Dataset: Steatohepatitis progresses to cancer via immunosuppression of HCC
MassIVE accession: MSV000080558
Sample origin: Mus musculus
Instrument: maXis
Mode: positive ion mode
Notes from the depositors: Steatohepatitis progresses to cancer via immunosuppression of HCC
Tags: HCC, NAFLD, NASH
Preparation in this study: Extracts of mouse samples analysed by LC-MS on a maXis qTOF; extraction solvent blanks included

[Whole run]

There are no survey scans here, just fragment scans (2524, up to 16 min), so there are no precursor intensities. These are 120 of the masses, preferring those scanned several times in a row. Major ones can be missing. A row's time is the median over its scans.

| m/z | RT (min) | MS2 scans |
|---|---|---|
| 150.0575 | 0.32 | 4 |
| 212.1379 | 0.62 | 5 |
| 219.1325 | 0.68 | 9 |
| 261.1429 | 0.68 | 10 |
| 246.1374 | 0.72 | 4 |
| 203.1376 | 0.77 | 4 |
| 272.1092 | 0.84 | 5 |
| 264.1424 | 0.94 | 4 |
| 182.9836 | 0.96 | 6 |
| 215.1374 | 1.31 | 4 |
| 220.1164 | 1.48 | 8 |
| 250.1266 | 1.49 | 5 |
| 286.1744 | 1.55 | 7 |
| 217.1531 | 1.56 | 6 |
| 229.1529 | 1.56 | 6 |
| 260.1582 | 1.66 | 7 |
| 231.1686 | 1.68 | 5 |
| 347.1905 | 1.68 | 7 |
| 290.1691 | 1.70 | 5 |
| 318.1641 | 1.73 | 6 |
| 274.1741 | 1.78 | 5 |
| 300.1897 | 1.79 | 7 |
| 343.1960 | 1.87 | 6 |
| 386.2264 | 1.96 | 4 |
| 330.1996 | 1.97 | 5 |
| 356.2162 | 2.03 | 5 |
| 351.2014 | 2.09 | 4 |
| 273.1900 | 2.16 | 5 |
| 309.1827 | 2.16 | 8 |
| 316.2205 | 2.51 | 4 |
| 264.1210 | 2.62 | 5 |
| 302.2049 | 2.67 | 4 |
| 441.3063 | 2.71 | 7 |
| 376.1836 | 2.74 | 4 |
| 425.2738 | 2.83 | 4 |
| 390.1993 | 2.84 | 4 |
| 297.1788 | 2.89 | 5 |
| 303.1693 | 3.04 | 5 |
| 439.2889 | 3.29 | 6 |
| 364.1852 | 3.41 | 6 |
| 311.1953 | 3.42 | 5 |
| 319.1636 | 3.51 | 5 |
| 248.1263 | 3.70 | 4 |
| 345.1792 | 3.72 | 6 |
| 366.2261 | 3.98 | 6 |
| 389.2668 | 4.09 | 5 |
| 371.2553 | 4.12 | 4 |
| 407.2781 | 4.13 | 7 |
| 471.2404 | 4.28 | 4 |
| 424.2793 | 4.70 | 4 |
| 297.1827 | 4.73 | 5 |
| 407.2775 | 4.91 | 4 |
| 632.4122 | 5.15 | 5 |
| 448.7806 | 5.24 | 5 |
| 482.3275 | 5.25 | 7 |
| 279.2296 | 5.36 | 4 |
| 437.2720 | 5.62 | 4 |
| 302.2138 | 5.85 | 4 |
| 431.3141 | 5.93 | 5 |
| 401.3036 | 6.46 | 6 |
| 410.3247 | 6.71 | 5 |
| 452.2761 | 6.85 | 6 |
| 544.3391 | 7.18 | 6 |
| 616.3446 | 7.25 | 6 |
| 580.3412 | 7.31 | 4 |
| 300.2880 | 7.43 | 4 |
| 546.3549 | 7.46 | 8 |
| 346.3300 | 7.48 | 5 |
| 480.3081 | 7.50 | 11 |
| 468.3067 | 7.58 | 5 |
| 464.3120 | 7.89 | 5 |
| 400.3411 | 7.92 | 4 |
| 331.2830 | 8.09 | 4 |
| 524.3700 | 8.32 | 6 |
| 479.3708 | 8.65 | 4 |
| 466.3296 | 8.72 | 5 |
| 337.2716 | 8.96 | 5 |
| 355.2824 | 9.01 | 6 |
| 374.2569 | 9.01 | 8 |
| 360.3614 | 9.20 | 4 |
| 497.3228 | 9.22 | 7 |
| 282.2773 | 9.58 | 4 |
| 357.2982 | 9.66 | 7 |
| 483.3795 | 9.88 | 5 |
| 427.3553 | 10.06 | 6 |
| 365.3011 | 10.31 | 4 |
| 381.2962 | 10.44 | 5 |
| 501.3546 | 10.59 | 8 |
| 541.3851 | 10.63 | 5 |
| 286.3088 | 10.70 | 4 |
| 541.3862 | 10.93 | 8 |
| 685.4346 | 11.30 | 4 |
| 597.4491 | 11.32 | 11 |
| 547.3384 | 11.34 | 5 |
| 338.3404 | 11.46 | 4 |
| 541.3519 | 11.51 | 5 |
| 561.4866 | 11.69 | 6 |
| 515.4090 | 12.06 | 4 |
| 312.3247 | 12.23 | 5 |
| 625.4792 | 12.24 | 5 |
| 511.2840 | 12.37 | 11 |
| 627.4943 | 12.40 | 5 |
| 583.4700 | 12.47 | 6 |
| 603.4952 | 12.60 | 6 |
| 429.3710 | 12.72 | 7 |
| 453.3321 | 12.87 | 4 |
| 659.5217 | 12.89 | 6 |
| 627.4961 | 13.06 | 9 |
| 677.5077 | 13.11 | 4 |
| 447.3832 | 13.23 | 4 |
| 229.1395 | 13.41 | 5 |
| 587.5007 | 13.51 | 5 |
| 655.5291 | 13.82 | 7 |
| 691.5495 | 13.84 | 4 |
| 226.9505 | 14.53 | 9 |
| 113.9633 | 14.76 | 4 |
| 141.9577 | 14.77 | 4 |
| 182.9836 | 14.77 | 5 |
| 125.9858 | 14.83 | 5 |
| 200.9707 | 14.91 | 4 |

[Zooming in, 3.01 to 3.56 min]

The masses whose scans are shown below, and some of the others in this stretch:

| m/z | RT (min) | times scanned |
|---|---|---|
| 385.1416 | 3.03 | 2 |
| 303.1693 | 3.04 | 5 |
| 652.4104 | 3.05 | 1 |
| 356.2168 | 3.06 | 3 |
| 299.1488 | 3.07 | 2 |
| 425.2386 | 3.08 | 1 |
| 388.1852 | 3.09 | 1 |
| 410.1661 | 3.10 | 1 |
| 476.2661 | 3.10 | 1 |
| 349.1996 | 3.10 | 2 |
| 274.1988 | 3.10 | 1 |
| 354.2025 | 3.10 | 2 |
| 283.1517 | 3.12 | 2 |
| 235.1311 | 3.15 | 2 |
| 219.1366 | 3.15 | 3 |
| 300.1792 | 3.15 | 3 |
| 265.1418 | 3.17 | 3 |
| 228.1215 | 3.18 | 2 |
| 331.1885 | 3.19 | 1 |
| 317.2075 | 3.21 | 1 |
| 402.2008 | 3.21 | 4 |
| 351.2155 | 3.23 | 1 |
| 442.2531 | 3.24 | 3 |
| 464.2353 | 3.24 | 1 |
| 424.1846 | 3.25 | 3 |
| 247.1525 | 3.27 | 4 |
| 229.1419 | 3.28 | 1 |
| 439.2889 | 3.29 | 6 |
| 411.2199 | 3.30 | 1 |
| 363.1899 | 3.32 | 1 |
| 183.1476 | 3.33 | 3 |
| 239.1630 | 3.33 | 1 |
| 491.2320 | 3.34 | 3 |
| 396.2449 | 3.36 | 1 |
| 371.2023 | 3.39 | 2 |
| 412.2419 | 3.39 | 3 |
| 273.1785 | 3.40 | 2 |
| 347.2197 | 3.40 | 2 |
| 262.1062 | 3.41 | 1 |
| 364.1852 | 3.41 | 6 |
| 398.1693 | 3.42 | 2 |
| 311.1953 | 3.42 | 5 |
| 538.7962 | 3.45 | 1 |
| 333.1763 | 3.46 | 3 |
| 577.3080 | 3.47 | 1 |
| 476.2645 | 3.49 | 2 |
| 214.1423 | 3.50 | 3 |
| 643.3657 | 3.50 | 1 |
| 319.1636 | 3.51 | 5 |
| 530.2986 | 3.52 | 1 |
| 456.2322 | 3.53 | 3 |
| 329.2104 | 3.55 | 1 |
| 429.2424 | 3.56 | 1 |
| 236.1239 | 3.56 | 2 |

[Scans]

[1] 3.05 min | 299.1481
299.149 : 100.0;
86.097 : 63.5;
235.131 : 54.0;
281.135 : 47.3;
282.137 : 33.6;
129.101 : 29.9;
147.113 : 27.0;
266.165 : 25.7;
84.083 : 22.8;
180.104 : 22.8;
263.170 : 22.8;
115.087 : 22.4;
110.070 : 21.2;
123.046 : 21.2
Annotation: Precursor loses HCl to 263.170, CH2O2 + H2O to 235.131. Low-mass fragments fit 86.097 C5H12N+. No formula scored well. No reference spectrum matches.

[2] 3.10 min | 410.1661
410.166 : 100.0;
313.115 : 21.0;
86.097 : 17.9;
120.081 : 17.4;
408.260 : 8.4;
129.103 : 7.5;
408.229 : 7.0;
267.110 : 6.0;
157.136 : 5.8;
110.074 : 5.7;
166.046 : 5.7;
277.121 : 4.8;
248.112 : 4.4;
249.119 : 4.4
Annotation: C20H25N3NaO5+; most likely C20H25N3O5 as [M+Na]+. No structure assigned. Estimated probability 0.93. Class: Carboxylic acids and derivatives. This ion alone may not settle the call.
Annotated peaks: m/z 86.097 C5H12N+ | m/z 120.081 C8H10N+ | m/z 248.112 C11H17N2NaO3+• | m/z 249.119 C11H18N2NaO3+ (loss of C9H7NO2) | m/z 277.121 C19H17O2+ | m/z 410.166 precursor

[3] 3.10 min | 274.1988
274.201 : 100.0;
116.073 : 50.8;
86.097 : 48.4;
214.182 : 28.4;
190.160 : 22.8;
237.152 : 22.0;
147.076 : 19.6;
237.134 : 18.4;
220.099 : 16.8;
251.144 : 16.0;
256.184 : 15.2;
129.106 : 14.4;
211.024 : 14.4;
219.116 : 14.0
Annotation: Ion formula probably C14H28NO4+. A better scan would help confirm this.

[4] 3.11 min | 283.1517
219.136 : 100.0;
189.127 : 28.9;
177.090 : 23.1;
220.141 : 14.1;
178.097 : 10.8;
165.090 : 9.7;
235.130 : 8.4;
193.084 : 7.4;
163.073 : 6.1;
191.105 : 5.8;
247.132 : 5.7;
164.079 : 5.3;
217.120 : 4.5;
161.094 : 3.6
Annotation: C15H23O5+; most likely C15H22O5 as [M+H]+. No structure assigned. Estimated probability 0.96.
Annotated peaks: m/z 165.090 C10H13O2+ (loss of C5H10O3) | m/z 177.090 C11H13O2+ (loss of C4H10O3) | m/z 178.097 C11H14O2+• | m/z 189.127 C13H17O+ (loss of C2H6O4) | m/z 191.105 C12H15O2+ (loss of C3H8O3) | m/z 193.084 C11H13O3+ (loss of C4H10O2) | m/z 217.120 C14H17O2+ | m/z 219.136 C14H19O2+ (loss of CH2O2 + H2O) | m/z 235.130 C14H19O3+ (loss of CH4O2) | m/z 247.132 C15H19O3+ (loss of 2 H2O)

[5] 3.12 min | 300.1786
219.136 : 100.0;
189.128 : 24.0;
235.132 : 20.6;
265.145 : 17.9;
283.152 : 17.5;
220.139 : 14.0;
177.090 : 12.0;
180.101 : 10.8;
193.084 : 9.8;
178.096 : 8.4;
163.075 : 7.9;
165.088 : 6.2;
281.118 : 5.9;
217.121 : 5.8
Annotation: Appears at about the same time as scan 4, and together they fit one molecule, C15H22O5, as [M+H]+ there and [M+NH4]+ here. That would make the ion C15H26NO5+.
Annotated peaks: m/z 163.075 C10H11O2+ | m/z 180.101 C10H14NO2+ (loss of C5H12O3) | m/z 189.128 C13H17O+ | m/z 217.121 C14H17O2+ | m/z 219.136 C14H19O2+ | m/z 235.132 C14H19O3+ | m/z 283.152 C15H23O5+ (loss of NH3)

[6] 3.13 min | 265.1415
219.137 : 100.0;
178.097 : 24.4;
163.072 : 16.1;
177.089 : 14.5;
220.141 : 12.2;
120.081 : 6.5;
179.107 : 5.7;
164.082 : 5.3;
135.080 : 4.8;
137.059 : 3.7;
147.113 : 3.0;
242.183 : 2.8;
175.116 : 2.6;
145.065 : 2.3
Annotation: Appears at about the same time as scan 4, and together they fit one molecule, C15H22O5, as [M+H]+ there and [M+H-H2O]+ here. So this ion is probably C15H21O4+.
Annotated peaks: m/z 135.080 C9H11O+ (loss of C6H10O3) | m/z 177.089 C11H13O2+ (loss of C4H8O2) | m/z 178.097 C11H14O2+• | m/z 179.107 C11H15O2+ (loss of C4H6O2) | m/z 219.137 C14H19O2+ (loss of CH2O2)

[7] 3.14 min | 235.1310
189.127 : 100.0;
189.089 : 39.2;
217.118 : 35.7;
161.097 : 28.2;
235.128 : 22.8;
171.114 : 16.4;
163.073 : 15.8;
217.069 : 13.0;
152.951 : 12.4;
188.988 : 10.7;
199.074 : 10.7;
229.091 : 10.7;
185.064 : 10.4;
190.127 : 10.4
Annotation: Composition C14H19O3+; not identified further.

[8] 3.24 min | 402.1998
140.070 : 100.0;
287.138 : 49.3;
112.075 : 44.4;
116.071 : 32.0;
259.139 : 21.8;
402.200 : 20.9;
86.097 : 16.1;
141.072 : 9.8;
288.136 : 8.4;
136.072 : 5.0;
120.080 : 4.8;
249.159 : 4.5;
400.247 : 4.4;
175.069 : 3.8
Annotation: C21H28N3O5+; most likely C21H27N3O5 as [M+H]+. No structure assigned. Estimated probability 0.97. Class: Polypeptides.
Annotated peaks: m/z 86.097 C5H12N+ | m/z 112.075 C6H10NO+ | m/z 120.080 C8H10N+ | m/z 140.070 C7H10NO2+ | m/z 249.159 C14H21N2O2+ (loss of C7H7NO3) | m/z 287.138 C16H19N2O3+ (loss of C5H9NO2) | m/z 288.136 C20H18NO+ | m/z 402.200 precursor
Candidates for C21H27N3O5 [M+H]+, with the chance of each: CC(=O)N1CCCC1C(=O)NC(Cc1ccccc1)C(=O)N1CCCC1C(=O)O (in silico), p=0.23 | something else, p=0.77

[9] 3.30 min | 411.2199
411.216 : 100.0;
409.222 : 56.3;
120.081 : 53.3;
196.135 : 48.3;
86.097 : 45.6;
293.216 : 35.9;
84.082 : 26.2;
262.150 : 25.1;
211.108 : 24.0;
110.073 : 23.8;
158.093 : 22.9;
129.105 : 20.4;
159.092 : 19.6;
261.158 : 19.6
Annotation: Low-mass fragments fit 86.097 C5H12N+. No formula scored well. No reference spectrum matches.

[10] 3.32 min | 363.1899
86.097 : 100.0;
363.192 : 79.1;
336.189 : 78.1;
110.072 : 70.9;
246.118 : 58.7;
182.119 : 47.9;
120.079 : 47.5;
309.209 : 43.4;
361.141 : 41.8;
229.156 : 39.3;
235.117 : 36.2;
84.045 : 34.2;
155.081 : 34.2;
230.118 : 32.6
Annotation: Ion formula probably C19H27N2O5+. A better scan would help confirm this.

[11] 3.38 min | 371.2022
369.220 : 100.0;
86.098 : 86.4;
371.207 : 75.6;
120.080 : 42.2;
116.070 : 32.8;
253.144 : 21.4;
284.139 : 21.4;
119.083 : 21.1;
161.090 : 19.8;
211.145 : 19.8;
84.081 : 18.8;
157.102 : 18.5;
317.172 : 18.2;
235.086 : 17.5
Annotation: Precursor loses 3 H2O to 317.172. Low-mass fragments fit 161.090 C6H13N2O3+, 120.080 C8H10N+, 116.070 C5H10NO2+, 84.081 C5H10N+. No formula scored well. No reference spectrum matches.

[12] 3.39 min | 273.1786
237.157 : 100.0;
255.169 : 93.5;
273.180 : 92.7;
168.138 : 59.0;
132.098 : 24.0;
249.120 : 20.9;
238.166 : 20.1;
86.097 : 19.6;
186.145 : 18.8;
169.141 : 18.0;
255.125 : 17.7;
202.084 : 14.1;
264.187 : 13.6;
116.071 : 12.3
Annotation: Ion formula probably C13H25N2O4+. A better scan would help confirm this. Estimated probability 0.74.
Annotated peaks: m/z 86.097 C5H12N+ (loss of C8H13NO4) | m/z 116.071 C5H10NO2+ (loss of C8H15NO2) | m/z 168.138 C10H18NO+ (loss of C3H7NO3) | m/z 237.157 C13H21N2O2+ (loss of 2 H2O) | m/z 238.166 C13H22N2O2+• | m/z 255.169 C13H23N2O3+ (loss of H2O) | m/z 273.180 precursor

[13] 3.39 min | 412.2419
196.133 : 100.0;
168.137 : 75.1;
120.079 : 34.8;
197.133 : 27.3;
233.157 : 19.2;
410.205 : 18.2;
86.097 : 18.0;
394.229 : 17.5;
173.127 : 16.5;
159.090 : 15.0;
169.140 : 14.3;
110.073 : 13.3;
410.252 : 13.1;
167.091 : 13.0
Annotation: Formula candidates: C20H34N3O6+ 0.42. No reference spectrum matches.

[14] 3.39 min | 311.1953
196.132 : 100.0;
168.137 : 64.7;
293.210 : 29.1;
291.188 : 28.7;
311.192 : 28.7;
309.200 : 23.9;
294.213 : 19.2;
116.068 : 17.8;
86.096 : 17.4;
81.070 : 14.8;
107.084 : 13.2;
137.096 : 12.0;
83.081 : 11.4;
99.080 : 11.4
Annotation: C16H27N2O4+; most likely C16H26N2O4 as [M+H]+. No structure assigned. Estimated probability 0.83.
Annotated peaks: m/z 81.070 C6H9+ | m/z 86.096 C5H12N+ | m/z 99.080 C6H11O+ | m/z 107.084 C8H11+ | m/z 137.096 C9H13O+ (loss of C7H14N2O3) | m/z 168.137 C10H18NO+ (loss of C6H9NO3) | m/z 196.132 C11H18NO2+ (loss of C5H9NO2) | m/z 311.192 precursor

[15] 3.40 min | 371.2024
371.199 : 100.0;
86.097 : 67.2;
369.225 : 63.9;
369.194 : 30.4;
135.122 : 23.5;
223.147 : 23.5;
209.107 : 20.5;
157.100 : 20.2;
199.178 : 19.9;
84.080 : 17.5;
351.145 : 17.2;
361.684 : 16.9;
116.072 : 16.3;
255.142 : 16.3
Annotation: Low-mass fragments fit 157.100 C12H13+, 84.080 C5H10N+. No formula scored well. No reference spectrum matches.

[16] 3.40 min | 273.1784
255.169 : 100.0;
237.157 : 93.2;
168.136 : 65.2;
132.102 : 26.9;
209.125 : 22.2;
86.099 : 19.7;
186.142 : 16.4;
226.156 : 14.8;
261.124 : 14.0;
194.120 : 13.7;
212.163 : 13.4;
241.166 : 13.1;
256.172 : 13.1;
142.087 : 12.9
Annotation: Precursor loses H2O to 255.169, 2 H2O to 237.157. Low-mass fragments fit 132.102 C6H14NO2+. No formula scored well. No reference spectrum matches.

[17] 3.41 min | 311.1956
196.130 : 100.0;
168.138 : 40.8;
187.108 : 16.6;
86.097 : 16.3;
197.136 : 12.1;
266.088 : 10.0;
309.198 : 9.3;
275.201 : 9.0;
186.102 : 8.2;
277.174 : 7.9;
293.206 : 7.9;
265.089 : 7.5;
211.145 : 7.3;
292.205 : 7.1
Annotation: Ion formula probably C16H27N2O4+. Some main peaks are unassigned, so the spectrum may be mixed.

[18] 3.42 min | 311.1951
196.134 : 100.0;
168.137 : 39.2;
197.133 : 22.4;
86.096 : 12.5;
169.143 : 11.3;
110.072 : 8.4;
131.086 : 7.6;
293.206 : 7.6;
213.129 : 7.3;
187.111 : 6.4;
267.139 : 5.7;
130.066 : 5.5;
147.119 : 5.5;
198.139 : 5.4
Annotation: C16H27N2O4+; most likely C16H26N2O4 as [M+H]+. No structure assigned. Estimated probability 0.75. Class: Carboxylic acids and derivatives.
Annotated peaks: m/z 86.096 C5H12N+ | m/z 168.137 C10H18NO+ (loss of C6H9NO3) | m/z 187.111 C13H15O+ | m/z 196.134 C11H18NO2+ (loss of C5H9NO2)
Candidates for C16H26N2O4 [M+H]+, with the chance of each: CC(C)(C)CC(=O)N1CCCC1C(=O)N1CCC(C(=O)O)C1, p=0.13 | CCCCCC(=O)N1CCCC1C(=O)N1CCCC1C(=O)O (in silico), p=0.06 | something else, p=0.81

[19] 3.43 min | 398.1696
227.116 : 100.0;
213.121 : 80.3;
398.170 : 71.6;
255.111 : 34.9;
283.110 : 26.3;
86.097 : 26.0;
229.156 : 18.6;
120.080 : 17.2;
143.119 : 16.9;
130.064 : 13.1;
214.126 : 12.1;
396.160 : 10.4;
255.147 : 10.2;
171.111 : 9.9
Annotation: C21H24N3O5+; most likely C21H23N3O5 as [M+H]+. No structure assigned. A better scan would help confirm this. Estimated probability 0.79.
Annotated peaks: m/z 86.097 C5H12N+ | m/z 120.080 C8H10N+ | m/z 130.064 C9H8N+ | m/z 171.111 C8H15N2O2+ | m/z 213.121 C10H17N2O3+ (loss of C11H7NO2) | m/z 227.116 C14H15N2O+ (loss of C7H9NO4) | m/z 255.111 C15H15N2O2+ (loss of C6H9NO3) | m/z 255.147 C16H19N2O+ (loss of C5H5NO4) | m/z 283.110 C19H13N3+• | m/z 398.170 precursor
Candidates for C21H23N3O5 [M+H]+, with the chance of each: O=C(Cc1c[nH]c2ccccc12)C(=O)N1CCCC1C(=O)N1CCCC1C(=O)O (in silico), p=0.15 | something else, p=0.85

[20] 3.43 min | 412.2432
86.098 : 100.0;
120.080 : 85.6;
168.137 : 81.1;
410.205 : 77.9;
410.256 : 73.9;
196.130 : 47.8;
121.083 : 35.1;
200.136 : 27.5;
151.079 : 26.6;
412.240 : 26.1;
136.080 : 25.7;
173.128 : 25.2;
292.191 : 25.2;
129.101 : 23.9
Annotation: Low-mass fragments fit 120.080 C8H10N+. No formula scored well. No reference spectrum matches.

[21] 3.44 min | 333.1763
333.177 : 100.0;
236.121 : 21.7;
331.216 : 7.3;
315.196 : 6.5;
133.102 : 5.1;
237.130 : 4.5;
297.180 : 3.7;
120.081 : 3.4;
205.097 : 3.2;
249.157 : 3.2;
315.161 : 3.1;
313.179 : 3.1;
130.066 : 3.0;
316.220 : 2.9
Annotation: Appears at about the same time as scan 14, and the two masses fit one molecule, C16H26N2O4, as [M+H]+ there and [M+Na]+ here. So this ion is probably C16H26N2NaO4+.

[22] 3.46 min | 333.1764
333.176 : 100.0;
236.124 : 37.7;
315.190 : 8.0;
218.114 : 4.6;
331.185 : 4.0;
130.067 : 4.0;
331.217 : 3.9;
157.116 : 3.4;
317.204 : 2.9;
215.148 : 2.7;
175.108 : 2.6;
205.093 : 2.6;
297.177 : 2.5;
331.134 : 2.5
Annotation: Elutes with scan 14, and together they fit one molecule, C16H26N2O4, as [M+H]+ there and [M+Na]+ here. That would make the ion C16H26N2NaO4+.
Annotated peaks: m/z 205.093 C9H14N2NaO2+ (loss of C7H12O2) | m/z 218.114 C11H17NNaO2+ (loss of C5H9NO2) | m/z 236.124 C11H19NNaO3+ (loss of C5H7NO) | m/z 333.176 precursor

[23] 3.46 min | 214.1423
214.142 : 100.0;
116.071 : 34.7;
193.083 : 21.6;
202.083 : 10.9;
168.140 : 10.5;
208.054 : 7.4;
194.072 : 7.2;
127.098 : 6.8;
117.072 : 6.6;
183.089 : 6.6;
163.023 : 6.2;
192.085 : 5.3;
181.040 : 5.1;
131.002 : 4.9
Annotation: C11H20NO3+; most likely C11H19NO3 as [M+H]+. No structure assigned.

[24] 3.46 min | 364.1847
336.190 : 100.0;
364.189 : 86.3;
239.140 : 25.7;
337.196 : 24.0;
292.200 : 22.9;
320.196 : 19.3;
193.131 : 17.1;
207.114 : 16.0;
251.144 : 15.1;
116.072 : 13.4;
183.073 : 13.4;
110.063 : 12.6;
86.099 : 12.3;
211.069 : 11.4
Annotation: Precursor loses CO to 336.190, CO2 to 320.196. No formula scored well. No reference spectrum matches.

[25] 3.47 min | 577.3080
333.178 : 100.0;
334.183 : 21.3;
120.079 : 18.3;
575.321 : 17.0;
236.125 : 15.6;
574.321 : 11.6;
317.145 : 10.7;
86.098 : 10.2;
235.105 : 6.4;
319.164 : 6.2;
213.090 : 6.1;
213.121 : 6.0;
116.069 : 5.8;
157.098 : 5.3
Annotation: Low-mass fragments fit 116.069 C5H10NO2+. Formula candidates: C28H46N2NaO9+ 0.43. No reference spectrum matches.

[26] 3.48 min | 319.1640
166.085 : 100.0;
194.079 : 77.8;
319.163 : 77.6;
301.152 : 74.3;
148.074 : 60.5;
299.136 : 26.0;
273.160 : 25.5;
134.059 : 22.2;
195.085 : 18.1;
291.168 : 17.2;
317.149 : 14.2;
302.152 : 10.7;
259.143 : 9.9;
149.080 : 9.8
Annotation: C17H23N2O4+; most likely C17H22N2O4 as [M+H]+. No structure assigned. Estimated probability 0.93.
Annotated peaks: m/z 134.059 C8H8NO+ (loss of C9H15NO3) | m/z 148.074 C9H10NO+ (loss of C8H13NO3) | m/z 166.085 C9H12NO2+ (loss of C8H11NO2) | m/z 259.143 C15H19N2O2+ (loss of C2H4O2) | m/z 273.160 C16H21N2O2+ (loss of CH2O2) | m/z 291.168 C16H23N2O3+ (loss of CO) | m/z 301.152 C17H21N2O3+ (loss of H2O) | m/z 319.163 precursor

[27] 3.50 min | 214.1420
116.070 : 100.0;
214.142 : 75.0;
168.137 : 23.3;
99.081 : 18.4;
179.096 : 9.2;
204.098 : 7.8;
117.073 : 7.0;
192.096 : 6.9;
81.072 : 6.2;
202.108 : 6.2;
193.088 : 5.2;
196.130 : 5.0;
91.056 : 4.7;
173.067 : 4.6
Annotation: C11H20NO3+; most likely C11H19NO3 as [M+H]+. No structure assigned. Estimated probability 0.89. Class: Carboxylic acids and derivatives. A better scan would help confirm this.
Annotated peaks: m/z 99.081 C6H11O+ (loss of C5H9NO2) | m/z 116.070 C5H10NO2+ (loss of C6H10O) | m/z 168.137 C10H18NO+ (loss of CH2O2) | m/z 214.142 precursor

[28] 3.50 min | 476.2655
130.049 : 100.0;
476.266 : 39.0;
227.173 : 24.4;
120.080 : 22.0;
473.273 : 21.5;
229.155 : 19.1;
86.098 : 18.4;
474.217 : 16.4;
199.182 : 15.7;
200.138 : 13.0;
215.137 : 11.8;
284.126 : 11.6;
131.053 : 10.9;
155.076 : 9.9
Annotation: Low-mass fragments fit 130.049 C5H8NO3+, 120.080 C8H10N+. No formula scored well. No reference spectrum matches.

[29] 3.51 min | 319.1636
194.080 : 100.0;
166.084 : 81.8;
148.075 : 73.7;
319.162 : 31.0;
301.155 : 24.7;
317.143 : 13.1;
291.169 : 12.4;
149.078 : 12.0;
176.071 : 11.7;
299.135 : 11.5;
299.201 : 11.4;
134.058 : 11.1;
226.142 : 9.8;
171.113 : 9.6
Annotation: C17H23N2O4+; most likely C17H22N2O4 as [M+H]+. No structure assigned. Estimated probability 0.83.
Annotated peaks: m/z 148.075 C9H10NO+ (loss of C8H13NO3) | m/z 166.084 C9H12NO2+ (loss of C8H11NO2) | m/z 171.113 C8H15N2O2+ (loss of C9H8O2) | m/z 176.071 C10H10NO2+ (loss of C7H13NO2) | m/z 194.080 C10H12NO3+ (loss of C7H11NO) | m/z 226.142 C12H20NO3+ (loss of C5H3NO) | m/z 291.169 C16H23N2O3+ (loss of CO) | m/z 301.155 C17H21N2O3+ (loss of H2O) | m/z 319.162 precursor

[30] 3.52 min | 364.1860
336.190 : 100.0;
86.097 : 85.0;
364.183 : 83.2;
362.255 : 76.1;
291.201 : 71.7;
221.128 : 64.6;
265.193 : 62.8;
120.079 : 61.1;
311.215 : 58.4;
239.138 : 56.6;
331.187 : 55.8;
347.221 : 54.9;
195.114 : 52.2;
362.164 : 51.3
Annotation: Ion formula probably C18H26N3O5+. A better scan would help confirm this.

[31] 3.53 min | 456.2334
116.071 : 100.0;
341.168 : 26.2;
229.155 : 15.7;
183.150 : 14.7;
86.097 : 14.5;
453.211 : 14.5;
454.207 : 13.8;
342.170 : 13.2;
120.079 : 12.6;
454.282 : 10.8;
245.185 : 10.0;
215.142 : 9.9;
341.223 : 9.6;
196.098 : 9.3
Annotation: Low-mass fragments fit 116.071 C5H10NO2+, 86.097 C5H12N+. No formula scored well. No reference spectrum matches.

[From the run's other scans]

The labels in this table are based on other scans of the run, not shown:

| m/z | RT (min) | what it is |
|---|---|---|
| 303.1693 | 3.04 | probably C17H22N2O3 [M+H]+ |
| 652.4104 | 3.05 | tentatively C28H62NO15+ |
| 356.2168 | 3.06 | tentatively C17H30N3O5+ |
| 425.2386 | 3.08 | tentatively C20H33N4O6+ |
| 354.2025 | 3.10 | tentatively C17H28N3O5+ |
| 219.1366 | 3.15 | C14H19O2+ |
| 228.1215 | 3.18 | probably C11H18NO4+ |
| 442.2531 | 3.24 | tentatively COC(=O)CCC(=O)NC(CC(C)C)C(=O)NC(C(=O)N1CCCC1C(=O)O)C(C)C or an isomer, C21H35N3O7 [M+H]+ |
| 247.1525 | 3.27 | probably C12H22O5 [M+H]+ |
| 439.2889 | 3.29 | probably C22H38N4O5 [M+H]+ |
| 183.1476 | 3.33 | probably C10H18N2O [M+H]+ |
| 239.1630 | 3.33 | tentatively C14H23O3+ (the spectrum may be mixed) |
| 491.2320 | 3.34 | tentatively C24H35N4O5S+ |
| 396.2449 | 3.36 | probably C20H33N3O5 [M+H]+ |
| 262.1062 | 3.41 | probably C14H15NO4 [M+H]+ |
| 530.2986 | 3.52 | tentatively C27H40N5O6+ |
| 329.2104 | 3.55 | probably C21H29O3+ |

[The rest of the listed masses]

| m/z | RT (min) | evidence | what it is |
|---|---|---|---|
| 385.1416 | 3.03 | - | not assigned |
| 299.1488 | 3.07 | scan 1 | not assigned |
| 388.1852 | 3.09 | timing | probably [M+H]+ of the molecule that gives 410.1661 (C20H25N3O5) |
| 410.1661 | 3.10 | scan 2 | probably C20H25N3O5 [M+Na]+ |
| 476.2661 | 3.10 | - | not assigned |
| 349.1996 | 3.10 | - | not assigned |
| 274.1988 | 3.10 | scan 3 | tentatively C14H28NO4+ |
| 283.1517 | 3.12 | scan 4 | probably C15H22O5 [M+H]+ |
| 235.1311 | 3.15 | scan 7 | probably C14H19O3+ |
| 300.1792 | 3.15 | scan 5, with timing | probably [M+NH4]+ of the molecule that gives 283.1517 (C15H22O5) |
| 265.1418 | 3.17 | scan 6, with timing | probably [M+H-H2O]+ of the molecule that gives 283.1517 (C15H22O5) |
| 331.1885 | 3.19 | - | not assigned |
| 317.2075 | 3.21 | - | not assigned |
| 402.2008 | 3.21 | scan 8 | probably C21H27N3O5 [M+H]+ |
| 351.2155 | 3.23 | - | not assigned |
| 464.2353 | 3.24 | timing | probably [M+Na]+ of the molecule that gives 442.2531 (C21H35N3O7) |
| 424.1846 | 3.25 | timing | probably [M+Na]+ of the molecule that gives 402.2008 (C21H27N3O5) |
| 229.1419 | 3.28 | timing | probably [M+H-H2O]+ of the molecule that gives 247.1525 (C12H22O5) |
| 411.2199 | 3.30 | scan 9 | not assigned |
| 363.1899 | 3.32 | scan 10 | tentatively C19H27N2O5+ |
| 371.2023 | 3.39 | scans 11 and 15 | not assigned |
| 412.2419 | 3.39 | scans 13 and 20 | not assigned |
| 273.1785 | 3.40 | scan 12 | tentatively C13H25N2O4+ |
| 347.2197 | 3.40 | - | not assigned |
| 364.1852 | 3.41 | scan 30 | tentatively C18H26N3O5+ |
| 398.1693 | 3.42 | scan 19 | probably C21H23N3O5 [M+H]+ |
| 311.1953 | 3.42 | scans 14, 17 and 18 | probably C16H26N2O4 [M+H]+ |
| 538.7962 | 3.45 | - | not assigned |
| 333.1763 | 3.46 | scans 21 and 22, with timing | probably [M+Na]+ of the molecule that gives 311.1953 (C16H26N2O4) |
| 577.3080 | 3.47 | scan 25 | not assigned |
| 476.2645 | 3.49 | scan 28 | not assigned |
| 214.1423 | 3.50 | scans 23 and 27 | probably C11H19NO3 [M+H]+ |
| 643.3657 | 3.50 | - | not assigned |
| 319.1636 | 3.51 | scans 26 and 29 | probably C17H22N2O4 [M+H]+ |
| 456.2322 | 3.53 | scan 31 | not assigned |
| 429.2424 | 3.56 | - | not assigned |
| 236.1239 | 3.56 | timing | probably [M+Na]+ of the molecule that gives 214.1423 (C11H19NO3) |

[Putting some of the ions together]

- At 3.10 min, 2 masses probably come from one molecule, C20H25N3O5: 410.1661 [M+Na]+ and 388.1852 [M+H]+.
- At 3.12 min, 3 masses probably come from one molecule, C15H22O5: 283.1517 [M+H]+, 300.1792 [M+NH4]+ and 265.1418 [M+H-H2O]+.
- At 3.21 min, 2 masses probably come from one molecule, C21H27N3O5: 402.2008 [M+H]+ and 424.1846 [M+Na]+.
- At 3.24 min, 2 masses probably come from one molecule, tentatively COC(=O)CCC(=O)NC(CC(C)C)C(=O)NC(C(=O)N1CCCC1C(=O)O)C(C)C or an isomer (C21H35N3O7): 442.2531 [M+H]+ and 464.2353 [M+Na]+.
- At 3.27 min, 2 masses probably come from one molecule, C12H22O5: 247.1525 [M+H]+ and 229.1419 [M+H-H2O]+.
- At 3.42 min, 2 masses probably come from one molecule, C16H26N2O4: 311.1953 [M+H]+ and 333.1763 [M+Na]+.
- At 3.50 min, 2 masses probably come from one molecule, C11H19NO3: 214.1423 [M+H]+ and 236.1239 [M+Na]+.